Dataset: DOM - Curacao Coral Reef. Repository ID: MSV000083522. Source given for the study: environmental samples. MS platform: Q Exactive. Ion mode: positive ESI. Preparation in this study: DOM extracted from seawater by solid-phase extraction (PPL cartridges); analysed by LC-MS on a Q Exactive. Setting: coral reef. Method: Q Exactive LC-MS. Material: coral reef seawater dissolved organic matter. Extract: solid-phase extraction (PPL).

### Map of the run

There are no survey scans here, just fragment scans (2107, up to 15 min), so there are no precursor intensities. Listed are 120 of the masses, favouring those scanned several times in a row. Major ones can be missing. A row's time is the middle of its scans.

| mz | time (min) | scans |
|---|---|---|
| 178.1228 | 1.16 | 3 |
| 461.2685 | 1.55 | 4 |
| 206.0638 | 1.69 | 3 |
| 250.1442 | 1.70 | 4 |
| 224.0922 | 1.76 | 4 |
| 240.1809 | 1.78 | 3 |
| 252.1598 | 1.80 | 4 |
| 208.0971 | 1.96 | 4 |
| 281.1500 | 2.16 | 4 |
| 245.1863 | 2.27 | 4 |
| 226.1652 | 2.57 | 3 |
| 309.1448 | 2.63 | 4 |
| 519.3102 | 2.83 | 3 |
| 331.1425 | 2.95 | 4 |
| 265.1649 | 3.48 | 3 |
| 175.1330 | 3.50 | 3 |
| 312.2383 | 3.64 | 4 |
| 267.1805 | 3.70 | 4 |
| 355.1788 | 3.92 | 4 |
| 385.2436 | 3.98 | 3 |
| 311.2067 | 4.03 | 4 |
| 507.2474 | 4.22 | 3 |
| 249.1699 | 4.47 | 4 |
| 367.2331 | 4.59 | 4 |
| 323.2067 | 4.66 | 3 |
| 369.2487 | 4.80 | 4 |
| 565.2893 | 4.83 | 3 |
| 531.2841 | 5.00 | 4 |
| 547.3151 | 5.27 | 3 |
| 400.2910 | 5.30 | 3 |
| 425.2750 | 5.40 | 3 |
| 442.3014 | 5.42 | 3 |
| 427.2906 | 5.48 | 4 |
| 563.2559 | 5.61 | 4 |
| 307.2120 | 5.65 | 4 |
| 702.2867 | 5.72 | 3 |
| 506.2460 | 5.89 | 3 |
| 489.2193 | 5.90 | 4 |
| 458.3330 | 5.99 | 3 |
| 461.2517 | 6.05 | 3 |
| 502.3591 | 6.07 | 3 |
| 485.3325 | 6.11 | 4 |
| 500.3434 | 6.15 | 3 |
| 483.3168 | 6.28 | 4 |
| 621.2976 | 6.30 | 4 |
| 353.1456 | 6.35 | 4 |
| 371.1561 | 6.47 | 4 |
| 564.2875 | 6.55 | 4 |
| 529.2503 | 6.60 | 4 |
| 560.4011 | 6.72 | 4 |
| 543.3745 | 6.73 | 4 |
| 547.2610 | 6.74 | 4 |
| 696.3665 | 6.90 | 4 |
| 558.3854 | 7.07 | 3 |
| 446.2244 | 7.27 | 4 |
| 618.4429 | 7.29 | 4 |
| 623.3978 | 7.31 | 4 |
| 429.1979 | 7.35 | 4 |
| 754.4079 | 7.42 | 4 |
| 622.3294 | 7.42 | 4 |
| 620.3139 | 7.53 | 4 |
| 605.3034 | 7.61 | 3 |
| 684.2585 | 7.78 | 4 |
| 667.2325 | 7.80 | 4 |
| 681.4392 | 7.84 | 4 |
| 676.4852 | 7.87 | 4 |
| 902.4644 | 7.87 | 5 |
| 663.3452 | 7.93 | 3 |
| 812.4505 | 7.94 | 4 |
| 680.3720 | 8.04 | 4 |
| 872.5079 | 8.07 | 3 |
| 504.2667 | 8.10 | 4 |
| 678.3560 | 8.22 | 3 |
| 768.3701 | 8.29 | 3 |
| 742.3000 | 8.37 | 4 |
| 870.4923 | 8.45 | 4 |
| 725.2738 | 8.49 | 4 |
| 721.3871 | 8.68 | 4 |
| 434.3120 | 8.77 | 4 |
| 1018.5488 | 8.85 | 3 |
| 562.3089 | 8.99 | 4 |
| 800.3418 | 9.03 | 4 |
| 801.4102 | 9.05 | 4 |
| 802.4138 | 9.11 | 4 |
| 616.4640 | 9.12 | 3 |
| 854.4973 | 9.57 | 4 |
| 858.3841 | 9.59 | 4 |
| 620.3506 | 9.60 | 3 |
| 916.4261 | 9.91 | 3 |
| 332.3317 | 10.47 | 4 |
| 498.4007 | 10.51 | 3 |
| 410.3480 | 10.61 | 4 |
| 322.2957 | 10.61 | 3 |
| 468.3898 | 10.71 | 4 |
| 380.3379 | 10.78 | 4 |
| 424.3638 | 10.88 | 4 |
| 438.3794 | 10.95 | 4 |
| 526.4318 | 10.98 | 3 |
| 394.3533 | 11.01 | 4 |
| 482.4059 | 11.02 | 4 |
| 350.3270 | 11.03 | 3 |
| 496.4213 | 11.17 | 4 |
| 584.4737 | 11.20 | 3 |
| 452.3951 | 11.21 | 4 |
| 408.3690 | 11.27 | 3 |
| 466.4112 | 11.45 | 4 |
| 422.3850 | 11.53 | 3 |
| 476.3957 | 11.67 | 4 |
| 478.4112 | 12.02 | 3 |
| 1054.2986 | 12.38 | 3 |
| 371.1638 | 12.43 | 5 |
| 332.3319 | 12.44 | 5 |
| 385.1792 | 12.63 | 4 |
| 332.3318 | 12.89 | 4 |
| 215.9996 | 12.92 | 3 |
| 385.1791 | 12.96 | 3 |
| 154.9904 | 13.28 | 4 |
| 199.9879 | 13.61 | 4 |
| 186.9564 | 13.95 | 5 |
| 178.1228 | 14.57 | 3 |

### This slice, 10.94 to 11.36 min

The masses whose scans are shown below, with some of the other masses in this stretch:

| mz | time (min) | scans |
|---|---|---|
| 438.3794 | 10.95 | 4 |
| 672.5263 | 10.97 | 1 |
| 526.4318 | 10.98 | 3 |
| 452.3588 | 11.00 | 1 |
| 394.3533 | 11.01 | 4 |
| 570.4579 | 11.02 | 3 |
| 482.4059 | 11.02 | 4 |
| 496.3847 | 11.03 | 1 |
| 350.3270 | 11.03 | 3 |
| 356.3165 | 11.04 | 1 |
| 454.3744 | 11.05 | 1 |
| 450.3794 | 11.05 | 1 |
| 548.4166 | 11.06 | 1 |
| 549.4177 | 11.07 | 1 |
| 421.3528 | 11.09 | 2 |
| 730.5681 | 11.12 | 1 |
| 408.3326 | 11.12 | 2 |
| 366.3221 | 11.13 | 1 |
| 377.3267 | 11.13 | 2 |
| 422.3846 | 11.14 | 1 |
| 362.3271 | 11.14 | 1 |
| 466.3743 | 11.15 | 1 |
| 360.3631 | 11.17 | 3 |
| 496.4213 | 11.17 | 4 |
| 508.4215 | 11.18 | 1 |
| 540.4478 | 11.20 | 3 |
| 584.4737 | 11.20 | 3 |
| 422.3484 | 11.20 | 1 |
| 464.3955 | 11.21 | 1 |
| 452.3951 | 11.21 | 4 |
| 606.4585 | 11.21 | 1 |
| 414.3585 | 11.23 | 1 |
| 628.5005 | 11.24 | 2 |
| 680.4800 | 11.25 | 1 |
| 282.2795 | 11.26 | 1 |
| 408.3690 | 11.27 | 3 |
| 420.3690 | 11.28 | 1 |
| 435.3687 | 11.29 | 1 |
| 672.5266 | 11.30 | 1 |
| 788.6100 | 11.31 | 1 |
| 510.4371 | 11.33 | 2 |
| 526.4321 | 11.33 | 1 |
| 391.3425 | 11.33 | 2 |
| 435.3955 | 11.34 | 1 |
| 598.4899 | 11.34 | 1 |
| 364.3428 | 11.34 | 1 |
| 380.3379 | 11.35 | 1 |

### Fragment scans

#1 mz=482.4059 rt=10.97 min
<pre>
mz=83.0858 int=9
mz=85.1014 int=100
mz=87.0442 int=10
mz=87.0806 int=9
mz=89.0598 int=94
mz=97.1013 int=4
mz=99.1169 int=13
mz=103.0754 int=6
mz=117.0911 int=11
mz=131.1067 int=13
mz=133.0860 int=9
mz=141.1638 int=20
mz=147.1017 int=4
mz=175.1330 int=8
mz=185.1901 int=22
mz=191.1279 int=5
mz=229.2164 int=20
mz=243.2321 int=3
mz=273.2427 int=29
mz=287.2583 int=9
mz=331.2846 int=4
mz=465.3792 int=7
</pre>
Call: Tentatively CCCCCCCCCCCCCOCCOCCOCCOCCOCCOCCO or a related isomer (C25H52O7, [M+NH4]+).
Assigned peaks: 83.0858 = C6H11+ | 85.1014 = C6H13+ | 87.0442 = C4H7O2+ | 87.0806 = C5H11O+ | 99.1169 = C7H15+ | 103.0754 = C5H11O2+ | 117.0911 = C6H13O2+ | 131.1067 = C7H15O2+ | 141.1638 = C10H21+ | 175.1330 = C9H19O3+ | 185.1901 = C12H25O+ | 191.1279 = C9H19O4+ | 229.2164 = C14H29O2+ | 465.3792 = C25H53O7+ (loss of NH3)

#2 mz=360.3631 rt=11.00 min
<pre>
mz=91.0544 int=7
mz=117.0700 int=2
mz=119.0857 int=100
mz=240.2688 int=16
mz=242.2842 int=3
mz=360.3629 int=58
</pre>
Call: Tentatively (4-ethylphenyl)methyl-dimethyl-tetradecylazanium, CCCCCCCCCCCCCC[N+](C)(C)Cc1ccc(CC)cc1 or a related isomer (C25H46N, [M]+).
Assigned peaks: 91.0544 = C7H7+ | 119.0857 = C9H11+ | 240.2688 = C16H34N+ | 360.3629 = C25H46N+ precursor

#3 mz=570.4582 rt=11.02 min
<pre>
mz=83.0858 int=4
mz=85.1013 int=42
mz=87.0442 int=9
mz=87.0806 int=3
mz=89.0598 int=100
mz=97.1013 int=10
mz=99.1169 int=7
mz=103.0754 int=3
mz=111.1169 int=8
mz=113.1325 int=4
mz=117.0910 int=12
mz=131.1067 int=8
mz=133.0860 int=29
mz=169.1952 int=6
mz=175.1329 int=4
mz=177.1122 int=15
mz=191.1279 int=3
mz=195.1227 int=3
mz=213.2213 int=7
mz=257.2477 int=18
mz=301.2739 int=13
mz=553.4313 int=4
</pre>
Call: Ion C29H64NO9+, likely [M+NH4]+ of C29H60O9; structure open. Class: Organooxygen compounds.
Chance of each structure for C29H60O9 [M+NH4]+: CCCCCCCCCCCCCOCCOCCOCCOCCOCCOCCOCCOCCO (24%) | CCCCCCCCCCCCOCCOCCOCCOCCOCCOCCOCCOCCOC (4%) | CC(C)CCCCCCCCCCOCCOCCOCCOCCOCCOCCOCCOCCO (3%) | none of these (69%)
Assigned peaks: 83.0858 = C6H11+ | 85.1013 = C6H13+ | 87.0442 = C4H7O2+ | 89.0598 = C4H9O2+ | 97.1013 = C7H13+ | 99.1169 = C7H15+ | 111.1169 = C8H15+ | 113.1325 = C8H17+ | 117.0910 = C6H13O2+ | 131.1067 = C7H15O2+ | 133.0860 = C6H13O3+ | 169.1952 = C12H25+ | 177.1122 = C8H17O4+ | 213.2213 = C14H29O+ | 257.2477 = C16H33O2+ | 301.2739 = C18H37O3+ | 553.4313 = C29H61O9+ (loss of NH3)

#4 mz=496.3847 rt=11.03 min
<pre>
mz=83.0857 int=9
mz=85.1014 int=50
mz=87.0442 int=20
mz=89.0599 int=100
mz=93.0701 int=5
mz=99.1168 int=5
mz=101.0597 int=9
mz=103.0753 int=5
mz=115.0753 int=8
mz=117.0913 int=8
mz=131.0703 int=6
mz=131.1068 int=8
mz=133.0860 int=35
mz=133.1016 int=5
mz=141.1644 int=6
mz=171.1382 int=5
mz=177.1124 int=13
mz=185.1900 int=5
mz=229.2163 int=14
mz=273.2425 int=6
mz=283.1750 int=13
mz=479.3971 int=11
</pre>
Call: Ion C25H54NO8+, likely [M+NH4]+ of C25H50O8; structure open. Class: Carboxylic acids and derivatives.
Chance of each structure for C25H50O8 [M+NH4]+: CCCCCCCCCCCCCOCCOCCOCCOCCOCCOCC(=O)O (15%) | CCCCCCCCCCCCCOC(=O)COCCOCCOCCOCCOCCO (in silico) (6%) | none of these (79%)
Assigned peaks: 83.0857 = C6H11+ | 85.1014 = C6H13+ | 87.0442 = C4H7O2+ | 89.0599 = C4H9O2+ | 93.0701 = C7H9+ | 99.1168 = C7H15+ | 101.0597 = C5H9O2+ | 103.0753 = C5H11O2+ | 115.0753 = C6H11O2+ | 117.0913 = C6H13O2+ | 131.0703 = C6H11O3+ | 131.1068 = C7H15O2+ | 133.0860 = C6H13O3+ | 133.1016 = C10H13+ | 141.1644 = C10H21+ | 171.1382 = C10H19O2+ | 177.1124 = C8H17O4+ | 185.1900 = C12H25O+ | 229.2163 = C14H29O2+ | 273.2425 = C16H33O3+ | 283.1750 = C12H27O7+

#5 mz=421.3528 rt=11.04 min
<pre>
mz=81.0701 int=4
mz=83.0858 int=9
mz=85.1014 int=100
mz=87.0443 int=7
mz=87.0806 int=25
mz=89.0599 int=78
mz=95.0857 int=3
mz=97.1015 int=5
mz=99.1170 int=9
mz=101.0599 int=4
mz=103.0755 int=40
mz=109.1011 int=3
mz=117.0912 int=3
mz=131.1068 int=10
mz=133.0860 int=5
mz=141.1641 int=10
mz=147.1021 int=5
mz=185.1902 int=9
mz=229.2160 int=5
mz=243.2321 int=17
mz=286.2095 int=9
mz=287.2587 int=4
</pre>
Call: Ion C23H49O6+, likely [M+H]+ of C23H48O6; structure open. Class: Organooxygen compounds.
Assigned peaks: 81.0701 = C6H9+ | 83.0858 = C6H11+ | 85.1014 = C6H13+ | 87.0443 = C4H7O2+ | 87.0806 = C5H11O+ | 97.1015 = C7H13+ | 99.1170 = C7H15+ | 103.0755 = C5H11O2+ | 131.1068 = C7H15O2+ | 141.1641 = C10H21+ | 147.1021 = C7H15O3+ | 185.1902 = C12H25O+ | 229.2160 = C14H29O2+ | 243.2321 = C15H31O2+

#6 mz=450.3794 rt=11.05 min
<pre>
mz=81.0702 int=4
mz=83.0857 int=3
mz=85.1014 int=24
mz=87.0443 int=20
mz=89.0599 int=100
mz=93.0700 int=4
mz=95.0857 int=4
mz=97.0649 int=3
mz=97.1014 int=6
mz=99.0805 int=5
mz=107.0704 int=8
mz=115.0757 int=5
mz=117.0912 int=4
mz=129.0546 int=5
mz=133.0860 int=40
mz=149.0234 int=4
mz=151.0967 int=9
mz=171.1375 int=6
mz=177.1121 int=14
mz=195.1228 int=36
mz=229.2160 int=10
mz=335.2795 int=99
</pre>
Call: Tentative composition C24H52NO6+.
Assigned peaks: 81.0702 = C6H9+ | 85.1014 = C6H13+ | 87.0443 = C4H7O2+ | 95.0857 = C7H11+ | 97.1014 = C7H13+ | 99.0805 = C6H11O+ | 107.0704 = C4H11O3+ | 115.0757 = C6H11O2+ | 129.0546 = C6H9O3+ | 151.0967 = C6H15O4+ | 171.1375 = C10H19O2+ | 195.1228 = C8H19O5+ | 229.2160 = C14H29O2+ | 335.2795 = C18H39O5+

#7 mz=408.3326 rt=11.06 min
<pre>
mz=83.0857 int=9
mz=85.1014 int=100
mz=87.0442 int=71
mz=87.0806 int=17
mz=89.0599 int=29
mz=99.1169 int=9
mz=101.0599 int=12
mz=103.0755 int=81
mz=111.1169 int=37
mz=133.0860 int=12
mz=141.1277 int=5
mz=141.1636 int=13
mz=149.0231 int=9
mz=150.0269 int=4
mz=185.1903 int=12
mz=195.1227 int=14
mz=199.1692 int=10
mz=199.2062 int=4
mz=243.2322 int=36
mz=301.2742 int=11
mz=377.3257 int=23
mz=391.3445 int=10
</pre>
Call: Ion C21H46NO6+, likely [M+NH4]+ of C21H42O6; structure open.
Assigned peaks: 83.0857 = C6H11+ | 85.1014 = C6H13+ | 87.0442 = C4H7O2+ | 87.0806 = C5H11O+ | 99.1169 = C7H15+ | 101.0599 = C5H9O2+ | 103.0755 = C5H11O2+ | 111.1169 = C8H15+ | 141.1277 = C9H17O+ | 141.1636 = C10H21+ | 185.1903 = C12H25O+ | 195.1227 = C8H19O5+ | 199.1692 = C12H23O2+ | 199.2062 = C13H27O+ | 243.2322 = C15H31O2+ | 301.2742 = C18H37O3+

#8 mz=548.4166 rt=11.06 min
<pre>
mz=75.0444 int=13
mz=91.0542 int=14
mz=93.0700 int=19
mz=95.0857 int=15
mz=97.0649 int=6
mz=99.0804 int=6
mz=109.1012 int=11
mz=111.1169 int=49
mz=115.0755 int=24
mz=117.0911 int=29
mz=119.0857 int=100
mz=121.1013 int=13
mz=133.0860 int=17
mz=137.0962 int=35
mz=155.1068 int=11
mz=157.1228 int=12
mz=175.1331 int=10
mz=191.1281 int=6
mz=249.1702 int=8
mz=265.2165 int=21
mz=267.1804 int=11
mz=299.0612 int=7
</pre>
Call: Ion C29H58NO8+, likely [M+NH4]+ of C29H54O8; structure open.
Assigned peaks: 75.0444 = C3H7O2+ | 91.0542 = C7H7+ | 93.0700 = C7H9+ | 95.0857 = C7H11+ | 97.0649 = C6H9O+ | 99.0804 = C6H11O+ | 109.1012 = C8H13+ | 111.1169 = C8H15+ | 115.0755 = C6H11O2+ | 117.0911 = C6H13O2+ | 119.0857 = C9H11+ | 121.1013 = C9H13+ | 137.0962 = C9H13O+ | 155.1068 = C9H15O2+ | 157.1228 = C9H17O2+ | 175.1331 = C9H19O3+ | 191.1281 = C9H19O4+ | 249.1702 = C12H25O5+ | 265.2165 = C17H29O2+ | 267.1804 = C12H27O6+

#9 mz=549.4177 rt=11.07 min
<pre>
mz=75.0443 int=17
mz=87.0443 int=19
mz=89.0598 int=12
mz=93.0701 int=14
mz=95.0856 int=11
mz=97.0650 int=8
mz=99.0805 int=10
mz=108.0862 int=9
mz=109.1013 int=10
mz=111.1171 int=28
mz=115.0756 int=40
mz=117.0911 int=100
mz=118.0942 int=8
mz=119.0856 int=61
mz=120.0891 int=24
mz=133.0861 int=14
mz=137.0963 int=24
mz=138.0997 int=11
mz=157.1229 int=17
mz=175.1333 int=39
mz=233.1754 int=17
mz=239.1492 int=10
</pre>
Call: Tentative composition C29H58NO8+. The selected precursor is its M+1 isotope peak.

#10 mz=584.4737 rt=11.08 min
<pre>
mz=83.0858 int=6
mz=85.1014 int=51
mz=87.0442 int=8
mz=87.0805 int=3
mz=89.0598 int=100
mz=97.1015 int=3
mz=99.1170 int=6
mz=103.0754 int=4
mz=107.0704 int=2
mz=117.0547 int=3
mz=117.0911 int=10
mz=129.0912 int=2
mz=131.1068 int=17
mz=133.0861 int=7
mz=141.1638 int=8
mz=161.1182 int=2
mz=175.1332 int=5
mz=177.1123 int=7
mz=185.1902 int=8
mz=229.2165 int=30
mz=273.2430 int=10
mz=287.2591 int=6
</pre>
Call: Tentatively CCCCCCCCCCCCCCOCCOCCOCCOCCOCCOCCOCCOCCO or a related isomer (C30H62O9, [M+NH4]+). Class: Organooxygen compounds.
Assigned peaks: 83.0858 = C6H11+ | 85.1014 = C6H13+ | 87.0442 = C4H7O2+ | 89.0598 = C4H9O2+ | 99.1170 = C7H15+ | 117.0911 = C6H13O2+ | 131.1068 = C7H15O2+ | 133.0861 = C6H13O3+ | 141.1638 = C10H21+ | 175.1332 = C9H19O3+ | 177.1123 = C8H17O4+ | 185.1902 = C12H25O+ | 229.2165 = C14H29O2+ | 273.2430 = C16H33O3+ | 287.2591 = C17H35O3+

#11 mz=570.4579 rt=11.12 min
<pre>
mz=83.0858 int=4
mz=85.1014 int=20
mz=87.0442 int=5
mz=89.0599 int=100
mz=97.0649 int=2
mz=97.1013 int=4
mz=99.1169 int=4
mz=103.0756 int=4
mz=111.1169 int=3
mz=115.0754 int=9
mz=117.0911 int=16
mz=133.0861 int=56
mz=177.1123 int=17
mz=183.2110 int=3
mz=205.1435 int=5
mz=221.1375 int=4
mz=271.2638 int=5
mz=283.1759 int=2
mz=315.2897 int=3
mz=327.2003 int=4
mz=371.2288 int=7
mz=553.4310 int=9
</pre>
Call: Ion C29H64NO9+, likely [M+NH4]+ of C29H60O9; structure open. Class: Organooxygen compounds.
Chance of each structure for C29H60O9 [M+NH4]+: CCCCCCCCCCCCCOCCOCCOCCOCCOCCOCCOCCOCCO (24%) | CCCCCCCCCCCCOCCOCCOCCOCCOCCOCCOCCOCCOC (4%) | CC(C)CCCCCCCCCCOCCOCCOCCOCCOCCOCCOCCOCCO (3%) | none of these (69%)
Assigned peaks: 85.1014 = C6H13+ | 87.0442 = C4H7O2+ | 89.0599 = C4H9O2+ | 103.0756 = C5H11O2+ | 115.0754 = C6H11O2+ | 117.0911 = C6H13O2+ | 133.0861 = C6H13O3+ | 177.1123 = C8H17O4+ | 205.1435 = C10H21O4+ | 271.2638 = C17H35O2+ | 371.2288 = C16H35O9+ | 553.4310 = C29H61O9+ (loss of NH3)

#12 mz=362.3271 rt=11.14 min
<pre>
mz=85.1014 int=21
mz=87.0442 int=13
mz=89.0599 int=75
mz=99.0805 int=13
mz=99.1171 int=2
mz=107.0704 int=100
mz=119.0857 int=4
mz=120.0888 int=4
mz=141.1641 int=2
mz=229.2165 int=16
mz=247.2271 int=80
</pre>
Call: Ion C20H44NO4+, likely [M+NH4]+ of C20H40O4; structure open.
Assigned peaks: 85.1014 = C6H13+ | 87.0442 = C4H7O2+ | 99.0805 = C6H11O+ | 107.0704 = C4H11O3+ | 229.2165 = C14H29O2+ | 247.2271 = C14H31O3+

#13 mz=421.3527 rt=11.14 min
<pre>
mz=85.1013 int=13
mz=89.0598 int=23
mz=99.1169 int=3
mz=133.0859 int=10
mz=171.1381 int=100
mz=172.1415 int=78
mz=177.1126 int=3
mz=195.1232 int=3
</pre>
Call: Ion C23H49O6+, likely [M+H]+ of C23H48O6; structure open.
Chance of each structure for C23H48O6 [M+H]+: 2-[2-[2-[2-(2-tridecoxyethoxy)ethoxy]ethoxy]ethoxy]ethanol, CCCCCCCCCCCCCOCCOCCOCCOCCOCCO (26%) | none of these (74%)
Assigned peaks: 85.1013 = C6H13+ | 171.1381 = C10H19O2+

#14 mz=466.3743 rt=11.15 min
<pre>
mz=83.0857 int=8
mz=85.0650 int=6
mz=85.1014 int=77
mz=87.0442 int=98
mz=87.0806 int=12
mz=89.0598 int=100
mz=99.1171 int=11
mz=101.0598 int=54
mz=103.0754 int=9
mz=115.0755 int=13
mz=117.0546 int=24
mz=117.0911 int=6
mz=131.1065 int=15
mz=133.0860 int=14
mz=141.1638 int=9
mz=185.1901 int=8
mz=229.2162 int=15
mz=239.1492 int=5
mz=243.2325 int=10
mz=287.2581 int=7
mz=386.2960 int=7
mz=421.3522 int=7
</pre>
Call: Ion C24H52NO7+, likely [M+NH4]+ of C24H48O7; structure open.
Chance of each structure for C24H48O7 [M+NH4]+: C=COCCOCCOCCOCCOCCOCCOCCCCCCCCCC (21%) | none of these (79%)
Assigned peaks: 83.0857 = C6H11+ | 85.0650 = C5H9O+ | 85.1014 = C6H13+ | 87.0442 = C4H7O2+ | 87.0806 = C5H11O+ | 99.1171 = C7H15+ | 101.0598 = C5H9O2+ | 103.0754 = C5H11O2+ | 115.0755 = C6H11O2+ | 117.0546 = C5H9O3+ | 117.0911 = C6H13O2+ | 131.1065 = C7H15O2+ | 141.1638 = C10H21+ | 185.1901 = C12H25O+ | 229.2162 = C14H29O2+ | 239.1492 = C10H23O6+ | 243.2325 = C15H31O2+ | 287.2581 = C17H35O3+ | 421.3522 = C23H49O6+ (loss of CH3NO)

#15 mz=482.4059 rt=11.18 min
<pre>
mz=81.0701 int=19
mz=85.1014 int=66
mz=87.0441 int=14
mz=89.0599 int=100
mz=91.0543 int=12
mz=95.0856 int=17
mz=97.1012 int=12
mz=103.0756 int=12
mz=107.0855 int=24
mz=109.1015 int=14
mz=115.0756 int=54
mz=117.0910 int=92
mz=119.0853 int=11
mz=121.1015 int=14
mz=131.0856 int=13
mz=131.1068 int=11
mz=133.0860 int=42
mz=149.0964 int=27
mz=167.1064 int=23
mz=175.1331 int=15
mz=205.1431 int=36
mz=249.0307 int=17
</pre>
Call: Ion C25H56NO7+, likely [M+NH4]+ of C25H52O7; structure open. Class: Organooxygen compounds.
Assigned peaks: 81.0701 = C6H9+ | 85.1014 = C6H13+ | 87.0441 = C4H7O2+ | 91.0543 = C7H7+ | 95.0856 = C7H11+ | 97.1012 = C7H13+ | 103.0756 = C5H11O2+ | 107.0855 = C8H11+ | 109.1015 = C8H13+ | 115.0756 = C6H11O2+ | 117.0910 = C6H13O2+ | 119.0853 = C9H11+ | 121.1015 = C9H13+ | 131.0856 = C10H11+ | 131.1068 = C7H15O2+ | 149.0964 = C10H13O+ | 167.1064 = C10H15O2+ | 175.1331 = C9H19O3+ | 205.1431 = C10H21O4+

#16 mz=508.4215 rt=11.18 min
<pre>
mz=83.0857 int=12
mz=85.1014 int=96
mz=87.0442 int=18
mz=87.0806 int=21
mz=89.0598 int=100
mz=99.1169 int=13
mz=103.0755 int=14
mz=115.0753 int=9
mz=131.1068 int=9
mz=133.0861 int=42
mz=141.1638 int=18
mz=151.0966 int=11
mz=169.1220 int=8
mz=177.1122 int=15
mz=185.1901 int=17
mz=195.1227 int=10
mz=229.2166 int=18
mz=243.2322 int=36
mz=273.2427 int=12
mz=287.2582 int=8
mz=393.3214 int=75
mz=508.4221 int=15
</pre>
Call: Ion C27H58NO7+, likely [M+NH4]+ of C27H54O7; structure open. Class: Organooxygen compounds.
Assigned peaks: 83.0857 = C6H11+ | 85.1014 = C6H13+ | 87.0442 = C4H7O2+ | 87.0806 = C5H11O+ | 99.1169 = C7H15+ | 103.0755 = C5H11O2+ | 115.0753 = C6H11O2+ | 131.1068 = C7H15O2+ | 141.1638 = C10H21+ | 151.0966 = C6H15O4+ | 169.1220 = C10H17O2+ | 185.1901 = C12H25O+ | 195.1227 = C8H19O5+ | 229.2166 = C14H29O2+ | 243.2322 = C15H31O2+ | 273.2427 = C16H33O3+ | 287.2582 = C17H35O3+ | 393.3214 = C21H45O6+ | 508.4221 = C27H58NO7+ precursor

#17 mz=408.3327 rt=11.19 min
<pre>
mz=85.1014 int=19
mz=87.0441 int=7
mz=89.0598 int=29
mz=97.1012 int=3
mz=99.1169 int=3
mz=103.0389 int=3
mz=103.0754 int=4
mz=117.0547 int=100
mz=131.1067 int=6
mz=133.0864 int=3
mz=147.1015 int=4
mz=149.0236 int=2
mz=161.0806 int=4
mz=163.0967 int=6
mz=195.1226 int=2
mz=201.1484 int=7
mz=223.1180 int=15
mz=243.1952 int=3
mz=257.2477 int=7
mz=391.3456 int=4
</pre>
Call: [M+NH4]+ of C21H42O6; probably methyl 2-[2-[2-(2-dodecoxyethoxy)ethoxy]ethoxy]acetate, CCCCCCCCCCCCOCCOCCOCCOCC(=O)OC or a near isomer. Class: Carboxylic acids and derivatives.
Assigned peaks: 85.1014 = C6H13+ | 87.0441 = C4H7O2+ | 103.0754 = C5H11O2+ | 117.0547 = C5H9O3+ | 131.1067 = C7H15O2+ | 147.1015 = C7H15O3+ | 163.0967 = C7H15O4+ | 201.1484 = C11H21O3+ | 223.1180 = C9H19O6+ | 257.2477 = C16H33O2+

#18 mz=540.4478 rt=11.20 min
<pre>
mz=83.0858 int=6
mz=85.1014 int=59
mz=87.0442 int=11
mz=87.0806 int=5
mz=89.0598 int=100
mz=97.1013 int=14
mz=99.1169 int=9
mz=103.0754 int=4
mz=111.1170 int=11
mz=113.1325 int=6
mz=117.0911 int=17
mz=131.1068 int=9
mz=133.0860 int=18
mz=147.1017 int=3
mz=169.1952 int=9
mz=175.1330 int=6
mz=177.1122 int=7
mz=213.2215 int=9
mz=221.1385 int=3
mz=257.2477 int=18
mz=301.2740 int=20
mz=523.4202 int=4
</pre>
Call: Tentatively CCCCCCCCCCCCCCOCCOCCOCCOCCOCCOCCOCCO or a related isomer (C28H58O8, [M+NH4]+). Class: Organooxygen compounds.
Chance of each structure for C28H58O8 [M+NH4]+: CCCCCCCCCCCCCCOCCOCCOCCOCCOCCOCCOCCO (16%) | CCCCCCCCCCCCOCC(C)OCC(C)OCCOCCOCCOCCOCCO (6%) | none of these (78%)
Assigned peaks: 83.0858 = C6H11+ | 85.1014 = C6H13+ | 87.0442 = C4H7O2+ | 87.0806 = C5H11O+ | 97.1013 = C7H13+ | 99.1169 = C7H15+ | 103.0754 = C5H11O2+ | 111.1170 = C8H15+ | 113.1325 = C8H17+ | 117.0911 = C6H13O2+ | 131.1068 = C7H15O2+ | 169.1952 = C12H25+ | 175.1330 = C9H19O3+ | 213.2215 = C14H29O+ | 257.2477 = C16H33O2+

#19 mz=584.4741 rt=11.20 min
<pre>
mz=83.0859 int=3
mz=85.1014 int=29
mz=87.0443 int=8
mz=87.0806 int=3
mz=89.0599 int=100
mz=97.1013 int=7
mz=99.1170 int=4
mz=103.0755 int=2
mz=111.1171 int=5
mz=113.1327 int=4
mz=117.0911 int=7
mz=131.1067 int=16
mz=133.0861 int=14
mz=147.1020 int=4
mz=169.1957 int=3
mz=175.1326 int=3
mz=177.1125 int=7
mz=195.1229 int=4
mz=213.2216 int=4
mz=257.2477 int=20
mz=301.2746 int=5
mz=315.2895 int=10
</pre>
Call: Tentatively CCCCCCCCOCCOCCOCCOCCOCCOCCOCCOCCOCCCCCC or a related isomer (C30H62O9, [M+NH4]+). Class: Organooxygen compounds.
Assigned peaks: 85.1014 = C6H13+ | 87.0443 = C4H7O2+ | 89.0599 = C4H9O2+ | 97.1013 = C7H13+ | 99.1170 = C7H15+ | 111.1171 = C8H15+ | 117.0911 = C6H13O2+ | 131.1067 = C7H15O2+ | 133.0861 = C6H13O3+ | 177.1125 = C8H17O4+ | 213.2216 = C14H29O+ | 257.2477 = C16H33O2+ | 301.2746 = C18H37O3+ | 315.2895 = C19H39O3+

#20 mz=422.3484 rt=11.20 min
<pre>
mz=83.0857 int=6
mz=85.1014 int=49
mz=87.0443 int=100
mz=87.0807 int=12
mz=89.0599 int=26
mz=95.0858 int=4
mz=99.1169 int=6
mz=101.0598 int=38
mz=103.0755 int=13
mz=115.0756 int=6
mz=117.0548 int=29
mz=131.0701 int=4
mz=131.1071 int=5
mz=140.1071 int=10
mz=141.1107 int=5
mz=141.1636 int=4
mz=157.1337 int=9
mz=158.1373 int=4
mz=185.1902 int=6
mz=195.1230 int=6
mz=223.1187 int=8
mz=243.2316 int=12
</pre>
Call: Ion C22H48NO6+, likely [M+NH4]+ of C22H44O6; structure open.
Chance of each structure for C22H44O6 [M+NH4]+: methyl 2-[2-[2-(2-tridecoxyethoxy)ethoxy]ethoxy]acetate, CCCCCCCCCCCCCOCCOCCOCCOCC(=O)OC (13%) | methyl 3-[2-[2-(2-dodecoxyethoxy)ethoxy]ethoxy]propanoate, CCCCCCCCCCCCOCCOCCOCCOCCC(=O)OC (5%) | none of these (82%)
Assigned peaks: 83.0857 = C6H11+ | 85.1014 = C6H13+ | 87.0443 = C4H7O2+ | 87.0807 = C5H11O+ | 99.1169 = C7H15+ | 101.0598 = C5H9O2+ | 103.0755 = C5H11O2+ | 115.0756 = C6H11O2+ | 117.0548 = C5H9O3+ | 131.0701 = C6H11O3+ | 131.1071 = C7H15O2+ | 141.1636 = C10H21+ | 185.1902 = C12H25O+ | 195.1230 = C8H19O5+ | 223.1187 = C9H19O6+ | 243.2316 = C15H31O2+

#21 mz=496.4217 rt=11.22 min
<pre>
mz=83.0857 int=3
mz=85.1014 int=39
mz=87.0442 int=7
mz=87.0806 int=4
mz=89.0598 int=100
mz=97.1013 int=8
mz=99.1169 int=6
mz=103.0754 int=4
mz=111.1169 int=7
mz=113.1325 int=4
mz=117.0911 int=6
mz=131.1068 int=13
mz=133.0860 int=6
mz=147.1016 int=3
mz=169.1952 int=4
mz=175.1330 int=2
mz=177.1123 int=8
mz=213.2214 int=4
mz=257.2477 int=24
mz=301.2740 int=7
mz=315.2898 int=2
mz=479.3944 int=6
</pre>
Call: Tentatively 3,6,9,12,15,18-Hexaoxadotriacontan-1-ol, CCCCCCCCCCCCCCOCCOCCOCCOCCOCCOCCO or a related isomer (C26H54O7, [M+NH4]+). Class: Organooxygen compounds.
Chance of each structure for C26H54O7 [M+NH4]+: 3,6,9,12,15,18-Hexaoxadotriacontan-1-ol, CCCCCCCCCCCCCCOCCOCCOCCOCCOCCOCCO (29%) | CCCCCCCCCCCCOCCOCCOCCOCCOCC(C)OCC(C)O (in silico) (4%) | none of these (67%)
Assigned peaks: 85.1014 = C6H13+ | 87.0442 = C4H7O2+ | 97.1013 = C7H13+ | 99.1169 = C7H15+ | 103.0754 = C5H11O2+ | 111.1169 = C8H15+ | 117.0911 = C6H13O2+ | 131.1068 = C7H15O2+ | 169.1952 = C12H25+ | 213.2214 = C14H29O+ | 257.2477 = C16H33O2+ | 479.3944 = C26H55O7+ (loss of NH3)

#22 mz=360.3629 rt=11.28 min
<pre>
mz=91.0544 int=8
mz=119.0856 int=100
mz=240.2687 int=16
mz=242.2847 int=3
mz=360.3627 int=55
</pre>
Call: Tentatively (4-ethylphenyl)methyl-dimethyl-tetradecylazanium, CCCCCCCCCCCCCC[N+](C)(C)Cc1ccc(CC)cc1 or a related isomer (C25H46N, [M]+).
Assigned peaks: 91.0544 = C7H7+ | 119.0856 = C9H11+ | 240.2687 = C16H34N+ | 360.3627 = C25H46N+ precursor

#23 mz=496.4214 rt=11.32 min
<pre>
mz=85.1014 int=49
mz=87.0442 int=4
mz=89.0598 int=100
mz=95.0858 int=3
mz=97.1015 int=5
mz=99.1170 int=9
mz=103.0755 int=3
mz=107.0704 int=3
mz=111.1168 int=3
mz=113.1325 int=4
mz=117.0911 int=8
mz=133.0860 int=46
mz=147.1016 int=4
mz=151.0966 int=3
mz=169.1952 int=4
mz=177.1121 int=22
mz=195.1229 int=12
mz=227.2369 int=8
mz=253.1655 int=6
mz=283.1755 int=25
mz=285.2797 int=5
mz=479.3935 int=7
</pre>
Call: Tentatively 3,6,9,12,15,18-Hexaoxadotriacontan-1-ol, CCCCCCCCCCCCCCOCCOCCOCCOCCOCCOCCO or a related isomer (C26H54O7, [M+NH4]+). Class: Organooxygen compounds.
Assigned peaks: 85.1014 = C6H13+ | 87.0442 = C4H7O2+ | 97.1015 = C7H13+ | 99.1170 = C7H15+ | 113.1325 = C8H17+ | 117.0911 = C6H13O2+ | 169.1952 = C12H25+ | 195.1229 = C8H19O5+ | 227.2369 = C15H31O+ | 253.1655 = C11H25O6+ | 283.1755 = C12H27O7+ | 479.3935 = C26H55O7+ (loss of NH3)

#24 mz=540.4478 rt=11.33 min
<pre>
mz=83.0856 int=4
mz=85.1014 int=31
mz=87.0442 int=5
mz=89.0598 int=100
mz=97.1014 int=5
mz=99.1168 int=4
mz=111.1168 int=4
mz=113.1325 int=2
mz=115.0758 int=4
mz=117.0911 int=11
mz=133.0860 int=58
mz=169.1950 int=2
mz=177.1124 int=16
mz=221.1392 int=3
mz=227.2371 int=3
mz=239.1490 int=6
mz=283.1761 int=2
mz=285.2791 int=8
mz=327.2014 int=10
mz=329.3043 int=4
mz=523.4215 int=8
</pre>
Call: Tentatively CCCCCCCCCCCCCCOCCOCCOCCOCCOCCOCCOCCO or a related isomer (C28H58O8, [M+NH4]+). Class: Organooxygen compounds.
Assigned peaks: 85.1014 = C6H13+ | 87.0442 = C4H7O2+ | 97.1014 = C7H13+ | 111.1168 = C8H15+ | 117.0911 = C6H13O2+ | 239.1490 = C10H23O6+ | 285.2791 = C18H37O2+ | 327.2014 = C14H31O8+ | 523.4215 = C28H59O8+ (loss of NH3)

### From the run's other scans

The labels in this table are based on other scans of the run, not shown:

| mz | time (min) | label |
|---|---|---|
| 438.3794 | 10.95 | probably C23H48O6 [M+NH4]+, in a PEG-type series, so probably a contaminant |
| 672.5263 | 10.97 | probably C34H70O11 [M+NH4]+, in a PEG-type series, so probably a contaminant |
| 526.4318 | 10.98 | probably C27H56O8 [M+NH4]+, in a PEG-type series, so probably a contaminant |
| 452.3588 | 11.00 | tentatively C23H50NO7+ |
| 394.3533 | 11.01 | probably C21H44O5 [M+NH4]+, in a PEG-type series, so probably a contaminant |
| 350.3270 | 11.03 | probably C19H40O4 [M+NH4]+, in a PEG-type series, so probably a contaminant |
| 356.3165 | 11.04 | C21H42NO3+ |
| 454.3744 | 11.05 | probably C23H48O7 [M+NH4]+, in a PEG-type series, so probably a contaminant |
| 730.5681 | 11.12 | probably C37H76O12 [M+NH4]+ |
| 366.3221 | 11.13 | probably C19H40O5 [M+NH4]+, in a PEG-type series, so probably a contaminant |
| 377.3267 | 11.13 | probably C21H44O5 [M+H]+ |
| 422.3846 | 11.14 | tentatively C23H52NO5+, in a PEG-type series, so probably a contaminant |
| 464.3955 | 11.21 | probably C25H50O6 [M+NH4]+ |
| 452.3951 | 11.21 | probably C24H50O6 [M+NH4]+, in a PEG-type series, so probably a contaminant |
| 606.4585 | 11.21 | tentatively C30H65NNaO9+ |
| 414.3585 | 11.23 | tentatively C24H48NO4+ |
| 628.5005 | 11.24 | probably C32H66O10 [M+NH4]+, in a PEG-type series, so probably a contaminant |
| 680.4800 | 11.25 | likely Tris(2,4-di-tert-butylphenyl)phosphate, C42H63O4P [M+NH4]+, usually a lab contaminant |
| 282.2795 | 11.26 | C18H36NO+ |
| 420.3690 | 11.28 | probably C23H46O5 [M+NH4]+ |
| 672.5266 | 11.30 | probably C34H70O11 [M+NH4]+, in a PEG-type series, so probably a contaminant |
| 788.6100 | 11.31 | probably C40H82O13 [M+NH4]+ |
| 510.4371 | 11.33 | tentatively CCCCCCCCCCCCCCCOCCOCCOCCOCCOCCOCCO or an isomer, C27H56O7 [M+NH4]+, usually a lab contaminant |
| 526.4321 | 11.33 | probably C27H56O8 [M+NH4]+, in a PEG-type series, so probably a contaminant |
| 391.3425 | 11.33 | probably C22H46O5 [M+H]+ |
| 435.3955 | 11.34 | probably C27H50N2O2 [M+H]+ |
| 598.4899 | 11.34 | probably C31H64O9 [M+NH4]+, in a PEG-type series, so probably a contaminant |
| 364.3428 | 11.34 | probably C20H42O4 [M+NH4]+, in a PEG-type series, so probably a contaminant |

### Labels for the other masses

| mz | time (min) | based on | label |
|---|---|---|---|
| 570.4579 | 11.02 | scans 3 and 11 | probably C29H60O9 [M+NH4]+, in a PEG-type series, so probably a contaminant |
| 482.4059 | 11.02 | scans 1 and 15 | tentatively CCCCCCCCCCCCCOCCOCCOCCOCCOCCOCCO or an isomer, C25H52O7 [M+NH4]+, usually a lab contaminant |
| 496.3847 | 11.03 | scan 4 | probably C25H50O8 [M+NH4]+ |
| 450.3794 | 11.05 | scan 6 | tentatively C24H52NO6+ |
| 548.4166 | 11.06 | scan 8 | probably C29H54O8 [M+NH4]+ |
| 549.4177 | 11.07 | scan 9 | perhaps an isotope peak of C29H58NO8+ |
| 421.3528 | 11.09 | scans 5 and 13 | probably C23H48O6 [M+H]+ |
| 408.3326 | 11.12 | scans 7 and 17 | likely methyl 2-[2-[2-(2-dodecoxyethoxy)ethoxy]ethoxy]acetate or an isomer, C21H42O6 [M+NH4]+, usually a lab contaminant |
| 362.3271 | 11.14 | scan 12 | probably C20H40O4 [M+NH4]+ |
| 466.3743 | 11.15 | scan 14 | probably C24H48O7 [M+NH4]+ |
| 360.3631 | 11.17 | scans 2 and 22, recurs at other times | tentatively (4-ethylphenyl)methyl-dimethyl-tetradecylazanium or an isomer, C25H46N [M]+, usually a lab contaminant (perhaps background, or a peak's tail) |
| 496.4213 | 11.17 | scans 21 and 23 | tentatively 3,6,9,12,15,18-Hexaoxadotriacontan-1-ol or an isomer, C26H54O7 [M+NH4]+, usually a lab contaminant |
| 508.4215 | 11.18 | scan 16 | probably C27H54O7 [M+NH4]+ |
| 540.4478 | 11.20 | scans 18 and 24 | tentatively CCCCCCCCCCCCCCOCCOCCOCCOCCOCCOCCOCCO or an isomer, C28H58O8 [M+NH4]+, usually a lab contaminant |
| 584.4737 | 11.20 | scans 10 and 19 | tentatively CCCCCCCCCCCCCCOCCOCCOCCOCCOCCOCCOCCOCCO or an isomer, C30H62O9 [M+NH4]+, usually a lab contaminant |
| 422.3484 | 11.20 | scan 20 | probably C22H44O6 [M+NH4]+ |
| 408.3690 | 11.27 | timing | probably [M+NH4]+ of the molecule that gives 391.3425 (C22H46O5) |
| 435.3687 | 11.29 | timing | probably [M+H]+ of the molecule that gives 452.3951 (C24H50O6), in a PEG-type series, so probably a contaminant |
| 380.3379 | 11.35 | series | likely a PEG-type polymer or detergent, in a series with steps of C2H4O |

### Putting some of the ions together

- At 11.21 min, 2 masses probably come from one molecule, C24H50O6, in a PEG-type series, so probably a contaminant: 452.3951 [M+NH4]+ and 435.3687 [M+H]+.
- At 11.33 min, 2 masses probably come from one molecule, C22H46O5: 391.3425 [M+H]+ and 408.3690 [M+NH4]+.